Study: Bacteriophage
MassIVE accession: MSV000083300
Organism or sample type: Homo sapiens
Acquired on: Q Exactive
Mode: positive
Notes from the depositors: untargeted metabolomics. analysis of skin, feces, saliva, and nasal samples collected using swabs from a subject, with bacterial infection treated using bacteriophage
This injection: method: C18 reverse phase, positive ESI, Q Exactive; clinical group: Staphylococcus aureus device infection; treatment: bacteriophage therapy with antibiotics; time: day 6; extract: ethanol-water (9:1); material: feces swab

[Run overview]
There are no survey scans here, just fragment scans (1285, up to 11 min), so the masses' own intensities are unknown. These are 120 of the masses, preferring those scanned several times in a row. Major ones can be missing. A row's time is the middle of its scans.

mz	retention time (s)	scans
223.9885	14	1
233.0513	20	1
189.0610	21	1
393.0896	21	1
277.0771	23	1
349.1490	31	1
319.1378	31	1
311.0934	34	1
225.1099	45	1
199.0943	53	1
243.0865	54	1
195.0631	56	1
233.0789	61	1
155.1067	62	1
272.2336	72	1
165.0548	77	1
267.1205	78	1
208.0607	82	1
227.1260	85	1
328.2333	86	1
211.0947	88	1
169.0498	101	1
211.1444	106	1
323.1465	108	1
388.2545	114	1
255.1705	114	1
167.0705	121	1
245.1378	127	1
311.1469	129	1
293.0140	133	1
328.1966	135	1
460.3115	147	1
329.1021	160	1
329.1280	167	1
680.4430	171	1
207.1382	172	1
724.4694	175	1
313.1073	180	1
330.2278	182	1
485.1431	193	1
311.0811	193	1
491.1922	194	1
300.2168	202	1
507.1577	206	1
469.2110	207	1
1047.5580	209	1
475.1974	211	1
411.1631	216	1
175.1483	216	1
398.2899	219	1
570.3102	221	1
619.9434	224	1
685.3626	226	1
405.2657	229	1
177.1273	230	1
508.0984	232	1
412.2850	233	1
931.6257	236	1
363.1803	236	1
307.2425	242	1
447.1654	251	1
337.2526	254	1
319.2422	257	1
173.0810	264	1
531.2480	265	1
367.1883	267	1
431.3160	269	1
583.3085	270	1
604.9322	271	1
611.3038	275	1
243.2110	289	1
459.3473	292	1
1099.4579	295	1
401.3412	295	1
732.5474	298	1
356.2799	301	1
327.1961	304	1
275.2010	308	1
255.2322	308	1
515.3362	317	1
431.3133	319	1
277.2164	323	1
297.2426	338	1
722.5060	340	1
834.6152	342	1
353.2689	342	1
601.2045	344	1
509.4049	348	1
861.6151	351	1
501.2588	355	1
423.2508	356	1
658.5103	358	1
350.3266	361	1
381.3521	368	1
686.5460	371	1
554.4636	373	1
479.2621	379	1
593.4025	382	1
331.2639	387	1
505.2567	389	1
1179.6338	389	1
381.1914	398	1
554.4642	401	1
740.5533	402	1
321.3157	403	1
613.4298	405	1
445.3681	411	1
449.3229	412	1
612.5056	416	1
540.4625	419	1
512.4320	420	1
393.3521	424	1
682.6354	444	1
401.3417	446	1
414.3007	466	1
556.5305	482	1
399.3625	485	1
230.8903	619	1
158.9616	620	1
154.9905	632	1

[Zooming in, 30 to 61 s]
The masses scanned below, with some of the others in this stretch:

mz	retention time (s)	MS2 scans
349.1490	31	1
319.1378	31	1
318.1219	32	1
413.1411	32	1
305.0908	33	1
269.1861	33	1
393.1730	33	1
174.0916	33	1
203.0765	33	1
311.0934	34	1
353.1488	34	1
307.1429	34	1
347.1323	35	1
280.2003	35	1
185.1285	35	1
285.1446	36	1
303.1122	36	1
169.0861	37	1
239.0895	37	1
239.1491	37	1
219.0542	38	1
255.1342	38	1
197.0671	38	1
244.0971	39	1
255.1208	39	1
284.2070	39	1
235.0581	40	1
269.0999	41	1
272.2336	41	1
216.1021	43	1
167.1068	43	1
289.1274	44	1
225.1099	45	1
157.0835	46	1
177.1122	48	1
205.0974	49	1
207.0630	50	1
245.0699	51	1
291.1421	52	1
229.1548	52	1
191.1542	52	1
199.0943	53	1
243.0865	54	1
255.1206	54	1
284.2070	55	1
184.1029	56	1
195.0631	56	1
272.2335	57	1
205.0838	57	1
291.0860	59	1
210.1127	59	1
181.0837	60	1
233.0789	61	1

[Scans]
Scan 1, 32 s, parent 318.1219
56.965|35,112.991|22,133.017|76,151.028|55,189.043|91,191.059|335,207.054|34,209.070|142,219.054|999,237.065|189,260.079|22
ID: Likely metal adduct ion.

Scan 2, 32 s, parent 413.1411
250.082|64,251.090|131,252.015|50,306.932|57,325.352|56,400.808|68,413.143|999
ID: Ion formula probably C17H26NaO10+.

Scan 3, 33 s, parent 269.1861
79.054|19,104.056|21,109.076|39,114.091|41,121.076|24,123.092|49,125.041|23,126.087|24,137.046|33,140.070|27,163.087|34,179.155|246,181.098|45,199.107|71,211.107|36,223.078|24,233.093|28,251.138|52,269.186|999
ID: Ranked ion formulas (unconfirmed): C14H25N2O3+, score 0.75. The first would be C14H24N2O3 as [M+H]+. If C14H25N2O3+: assigned product ions: 211.107 C10H15N2O3+, 199.107 C9H15N2O3+, 181.098 C9H13N2O2+, 179.155 C11H19N2+, 140.070 C7H10NO2+, 123.092 C7H11N2+, 121.076 C7H9N2+, 114.091 C6H12NO+, 109.076 C6H9N2+, 79.054 C6H7+. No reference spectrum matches.

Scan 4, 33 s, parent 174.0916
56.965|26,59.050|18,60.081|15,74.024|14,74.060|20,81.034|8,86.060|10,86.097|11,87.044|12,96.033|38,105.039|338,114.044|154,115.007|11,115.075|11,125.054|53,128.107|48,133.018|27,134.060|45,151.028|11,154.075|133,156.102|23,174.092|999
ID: Ion formula probably C11H12NO+. The call may need more than this one scan.

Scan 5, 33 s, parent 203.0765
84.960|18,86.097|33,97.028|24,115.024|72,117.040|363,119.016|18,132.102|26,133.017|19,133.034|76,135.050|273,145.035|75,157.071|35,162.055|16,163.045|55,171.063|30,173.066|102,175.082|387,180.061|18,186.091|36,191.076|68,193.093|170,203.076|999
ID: Neutral losses: CO to 175.082, CH2O to 173.066. By mass alone: 132.102 C6H14NO2+. No formula scored well. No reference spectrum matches.

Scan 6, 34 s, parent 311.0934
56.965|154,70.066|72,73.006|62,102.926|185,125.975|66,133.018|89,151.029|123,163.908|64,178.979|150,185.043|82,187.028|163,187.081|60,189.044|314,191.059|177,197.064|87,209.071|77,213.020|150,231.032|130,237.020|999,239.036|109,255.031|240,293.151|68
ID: Neutral losses: C4H8 to 255.031. By mass alone: 70.066 C4H8N+. No formula scored well. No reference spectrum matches.

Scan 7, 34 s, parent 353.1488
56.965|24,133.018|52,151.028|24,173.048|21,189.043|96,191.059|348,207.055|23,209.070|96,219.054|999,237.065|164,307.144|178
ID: Neutral losses: CH2O2 to 307.144. Ranked ion formulas (unconfirmed): C16H27NaO5P+, score 0.12. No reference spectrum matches.

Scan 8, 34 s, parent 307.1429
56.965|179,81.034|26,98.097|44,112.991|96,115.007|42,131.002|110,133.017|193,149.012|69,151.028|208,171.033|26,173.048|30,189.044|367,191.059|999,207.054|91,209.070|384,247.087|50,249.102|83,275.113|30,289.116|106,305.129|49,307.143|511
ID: Likely calcium adduct ion: CaC12H27O6+.

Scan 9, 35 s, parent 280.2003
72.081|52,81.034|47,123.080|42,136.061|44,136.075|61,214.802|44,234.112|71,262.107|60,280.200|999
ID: Ion formula probably C13H27N3NaO2+. Another ion of the same compound would help confirm this.
Peaks:
- 280.200: C13H27N3NaO2+ precursor
- 136.075: C8H10NO+
- 123.080: C8H11O+
- 81.034: C5H5O+
- 72.081: C4H10N+

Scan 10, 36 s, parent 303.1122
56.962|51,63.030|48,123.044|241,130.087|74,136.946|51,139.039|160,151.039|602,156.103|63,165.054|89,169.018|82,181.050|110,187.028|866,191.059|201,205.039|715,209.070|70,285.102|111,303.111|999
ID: Neutral losses: H2O to 285.102. By mass alone: 156.103 C8H14NO2+, 139.039 C7H7O3+, 130.087 C6H12NO2+, 123.044 C7H7O2+. No formula scored well. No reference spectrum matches.

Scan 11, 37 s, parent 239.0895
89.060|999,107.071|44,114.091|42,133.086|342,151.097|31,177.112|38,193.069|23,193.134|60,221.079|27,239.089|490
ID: Likely formula C10H16O5 ([M+Na]+, ion C10H16NaO5+). This scan alone may not settle the call.
Peaks:
- 239.089: C10H16NaO5+ precursor
- 133.086: C6H13O3+
- 107.071: C4H11O3+
- 89.060: C4H9O2+

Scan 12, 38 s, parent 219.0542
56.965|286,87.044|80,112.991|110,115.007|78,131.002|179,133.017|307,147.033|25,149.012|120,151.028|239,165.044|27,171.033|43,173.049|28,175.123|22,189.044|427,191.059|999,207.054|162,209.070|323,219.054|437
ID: Likely calcium adduct ion: CaC7H15O5+.

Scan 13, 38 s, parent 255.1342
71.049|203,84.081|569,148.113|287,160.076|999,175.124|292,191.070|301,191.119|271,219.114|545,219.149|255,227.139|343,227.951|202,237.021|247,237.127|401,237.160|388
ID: Likely formula C12H18N2O4 ([M+H]+, ion C12H19N2O4+).
Peaks:
- 227.139: C11H19N2O3+
- 219.114: C12H15N2O2+
- 191.119: C11H15N2O+
- 191.070: C11H11O3+
- 175.124: C11H15N2+
- 160.076: C10H10NO+
- 148.113: C10H14N+
- 84.081: C5H10N+
- 71.049: C4H7O+
Ranked candidates for C12H18N2O4 [M+H]+:
- pyrraline, NC(CCCCn1c(C=O)ccc1CO)C(=O)O, p=31%
- none of these, p=69%

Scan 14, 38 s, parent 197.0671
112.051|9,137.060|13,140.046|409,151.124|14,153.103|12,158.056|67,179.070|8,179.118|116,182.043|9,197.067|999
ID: Tentatively 1,7-dimethyluric acid, Cn1c(=O)[nH]c2[nH]c(=O)n(C)c2c1=O (C7H8N4O3, [M+H]+). Class: Imidazopyrimidines.
Peaks:
- 197.067: C7H9N4O3+ precursor
- 158.056: C5H8N3O3+
- 140.046: C5H6N3O2+
Ranked candidates for C7H8N4O3 [M+H]+:
- 1,7-dimethyluric acid, Cn1c(=O)[nH]c2[nH]c(=O)n(C)c2c1=O, p=52%
- 1,9-dimethyluric acid, Cn1c(=O)[nH]c2c([nH]c(=O)n2C)c1=O, p=5%
- 1,3-dimethyluric acid, Cn1c(=O)c2[nH]c(=O)[nH]c2n(C)c1=O, p=3%
- none of these, p=40%

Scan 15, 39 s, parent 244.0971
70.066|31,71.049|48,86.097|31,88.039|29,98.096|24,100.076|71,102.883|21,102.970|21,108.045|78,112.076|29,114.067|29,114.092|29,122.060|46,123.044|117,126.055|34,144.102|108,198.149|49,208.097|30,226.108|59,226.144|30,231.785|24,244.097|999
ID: Ion formula probably C14H14NO3+.

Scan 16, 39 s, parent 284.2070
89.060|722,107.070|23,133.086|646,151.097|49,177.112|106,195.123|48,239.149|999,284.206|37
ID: Tentatively 3,6,9,12,15-Pentaoxaheptadecan-1-ol, CCOCCOCCOCCOCCOCCO (C12H26O6, [M+NH4]+). Class: Organooxygen compounds.
Peaks:
- 284.206: C12H30NO6+ precursor
- 239.149: C10H23O6+
- 195.123: C8H19O5+
- 151.097: C6H15O4+
- 133.086: C6H13O3+
- 89.060: C4H9O2+
Ranked candidates for C12H26O6 [M+NH4]+:
- 3,6,9,12,15-Pentaoxaheptadecan-1-ol, CCOCCOCCOCCOCCOCCO, p=55%
- none of these, p=45%

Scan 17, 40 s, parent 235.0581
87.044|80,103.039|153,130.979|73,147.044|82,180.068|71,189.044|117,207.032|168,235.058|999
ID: Ion formula probably C10H12NaO5+. Another ion of the same compound would help confirm this.

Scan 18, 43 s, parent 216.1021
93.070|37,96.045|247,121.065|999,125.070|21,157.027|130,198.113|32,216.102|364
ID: Likely formula C13H13NO2 ([M+H]+, ion C13H14NO2+).
Peaks:
- 216.102: C13H14NO2+ precursor
- 121.065: C8H9O+
- 96.045: C5H6NO+

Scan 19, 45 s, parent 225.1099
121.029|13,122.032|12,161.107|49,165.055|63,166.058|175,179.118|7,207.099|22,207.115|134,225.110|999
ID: Neutral losses: H2O to 207.099. By mass alone: 161.107 C10H13N2+. No formula scored well. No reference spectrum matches.

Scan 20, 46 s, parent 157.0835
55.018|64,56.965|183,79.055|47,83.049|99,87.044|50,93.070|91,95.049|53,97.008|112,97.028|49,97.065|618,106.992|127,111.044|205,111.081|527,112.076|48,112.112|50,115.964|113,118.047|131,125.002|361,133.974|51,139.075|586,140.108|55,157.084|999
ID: Ion formula probably C6H14NaO3+. The call may need more than this one scan.

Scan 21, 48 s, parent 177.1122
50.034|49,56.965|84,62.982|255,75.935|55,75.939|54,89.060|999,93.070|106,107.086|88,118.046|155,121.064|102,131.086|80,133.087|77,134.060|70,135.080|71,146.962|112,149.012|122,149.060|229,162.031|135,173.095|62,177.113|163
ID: Ion formula C8H17O4+; adduct and structure open.

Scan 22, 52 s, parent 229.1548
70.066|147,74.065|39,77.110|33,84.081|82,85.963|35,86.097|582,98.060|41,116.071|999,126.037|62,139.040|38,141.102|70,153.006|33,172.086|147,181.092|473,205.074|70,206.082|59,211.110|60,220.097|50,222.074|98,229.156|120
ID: Likely formula C11H20N2O3 ([M+H]+, ion C11H21N2O3+). Class: Carboxylic acids and derivatives.
Peaks:
- 229.156: C11H21N2O3+ precursor
- 141.102: C7H13N2O+
- 116.071: C5H10NO2+
- 98.060: C5H8NO+
- 86.097: C5H12N+
- 84.081: C5H10N+
- 70.066: C4H8N+
Ranked candidates for C11H20N2O3 [M+H]+:
- H-Ile-Pro-OH, CCC(C)C(N)C(=O)N1CCCC1C(=O)O, p=31%
- Leucylproline, CC(C)CC(N)C(=O)N1CCCC1C(=O)O, p=8%
- none of these, p=61%

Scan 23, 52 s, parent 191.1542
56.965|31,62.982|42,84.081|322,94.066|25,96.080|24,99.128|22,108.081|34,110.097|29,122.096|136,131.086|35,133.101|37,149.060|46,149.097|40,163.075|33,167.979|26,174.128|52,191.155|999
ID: Ion formula C12H19N2+; adduct and structure open.
Peaks:
- 191.155: C12H19N2+ precursor
- 174.128: C12H16N+
- 133.101: C10H13+
- 131.086: C10H11+
- 122.096: C8H12N+
- 110.097: C7H12N+
- 108.081: C7H10N+
- 96.080: C6H10N+
- 94.066: C6H8N+
- 84.081: C5H10N+

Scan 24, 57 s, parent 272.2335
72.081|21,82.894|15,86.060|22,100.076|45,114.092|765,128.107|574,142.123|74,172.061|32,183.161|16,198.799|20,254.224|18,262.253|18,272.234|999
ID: Ion formula C14H30N3O2+; adduct and structure open.
Peaks:
- 272.234: C14H30N3O2+ precursor
- 142.123: C8H16NO+
- 128.107: C7H14NO+
- 114.092: C6H12NO+
- 100.076: C5H10NO+

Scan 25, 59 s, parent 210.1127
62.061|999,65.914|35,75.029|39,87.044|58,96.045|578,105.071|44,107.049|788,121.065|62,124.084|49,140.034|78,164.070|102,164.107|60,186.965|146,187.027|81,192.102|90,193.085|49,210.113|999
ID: Likely formula C11H15NO3 ([M+H]+, ion C11H16NO3+).
Peaks:
- 210.113: C11H16NO3+ precursor
- 193.085: C11H13O3+
- 192.102: C11H14NO2+
- 164.107: C10H14NO+
- 164.070: C9H10NO2+
- 140.034: C6H6NO3+
- 121.065: C8H9O+
- 107.049: C7H7O+
- 105.071: C8H9+
- 96.045: C5H6NO+
- 87.044: C4H7O2+
- 62.061: C2H8NO+
Ranked candidates for C11H15NO3 [M+H]+:
- N-(2-hydroxyethyl)-3-(4-hydroxyphenyl)propanamide, O=C(CCc1ccc(O)cc1)NCCO, p=18%
- NCCOC(=O)CCc1ccccc1O, p=11%
- NCCOC(=O)CCc1ccc(O)cc1 (in silico), p=9%
- none of these, p=62%

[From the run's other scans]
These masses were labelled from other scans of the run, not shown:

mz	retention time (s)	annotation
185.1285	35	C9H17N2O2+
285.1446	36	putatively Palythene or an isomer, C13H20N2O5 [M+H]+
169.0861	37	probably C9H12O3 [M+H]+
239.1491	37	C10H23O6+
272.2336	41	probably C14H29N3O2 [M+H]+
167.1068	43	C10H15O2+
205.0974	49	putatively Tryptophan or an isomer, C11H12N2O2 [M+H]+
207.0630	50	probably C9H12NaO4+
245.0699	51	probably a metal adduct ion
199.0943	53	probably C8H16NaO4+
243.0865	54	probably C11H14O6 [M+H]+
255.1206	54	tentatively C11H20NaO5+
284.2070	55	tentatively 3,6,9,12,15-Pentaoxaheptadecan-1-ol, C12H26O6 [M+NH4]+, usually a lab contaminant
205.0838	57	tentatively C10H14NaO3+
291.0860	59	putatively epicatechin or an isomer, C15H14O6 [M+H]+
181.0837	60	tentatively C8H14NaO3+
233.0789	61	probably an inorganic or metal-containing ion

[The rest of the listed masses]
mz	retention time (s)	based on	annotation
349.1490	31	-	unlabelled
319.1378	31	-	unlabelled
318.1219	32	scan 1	probably a metal adduct ion
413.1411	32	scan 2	tentatively C17H26NaO10+
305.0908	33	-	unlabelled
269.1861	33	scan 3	unlabelled
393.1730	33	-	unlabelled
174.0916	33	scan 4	tentatively C11H12NO+
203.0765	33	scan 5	unlabelled
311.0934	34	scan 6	unlabelled
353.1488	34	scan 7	unlabelled
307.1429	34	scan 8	probably a calcium adduct ion
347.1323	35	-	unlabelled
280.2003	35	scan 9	tentatively C13H27N3NaO2+
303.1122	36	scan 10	unlabelled
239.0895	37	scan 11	probably C10H16O5 [M+Na]+
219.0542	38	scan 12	probably a calcium adduct ion
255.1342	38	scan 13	probably C12H18N2O4 [M+H]+
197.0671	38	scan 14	tentatively 1,7-dimethyluric acid, C7H8N4O3 [M+H]+
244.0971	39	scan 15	tentatively C14H14NO3+
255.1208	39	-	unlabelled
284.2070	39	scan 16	tentatively 3,6,9,12,15-Pentaoxaheptadecan-1-ol, C12H26O6 [M+NH4]+, usually a lab contaminant
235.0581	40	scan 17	tentatively C10H12NaO5+
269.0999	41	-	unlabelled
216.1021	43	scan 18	probably C13H13NO2 [M+H]+
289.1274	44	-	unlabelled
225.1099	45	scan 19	unlabelled
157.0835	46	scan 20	tentatively C6H14NaO3+
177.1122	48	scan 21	probably C8H17O4+
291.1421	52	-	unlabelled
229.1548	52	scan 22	probably C11H20N2O3 [M+H]+
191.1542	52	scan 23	C12H19N2+
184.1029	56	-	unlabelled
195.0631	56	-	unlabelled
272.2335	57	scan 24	C14H30N3O2+
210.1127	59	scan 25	probably C11H15NO3 [M+H]+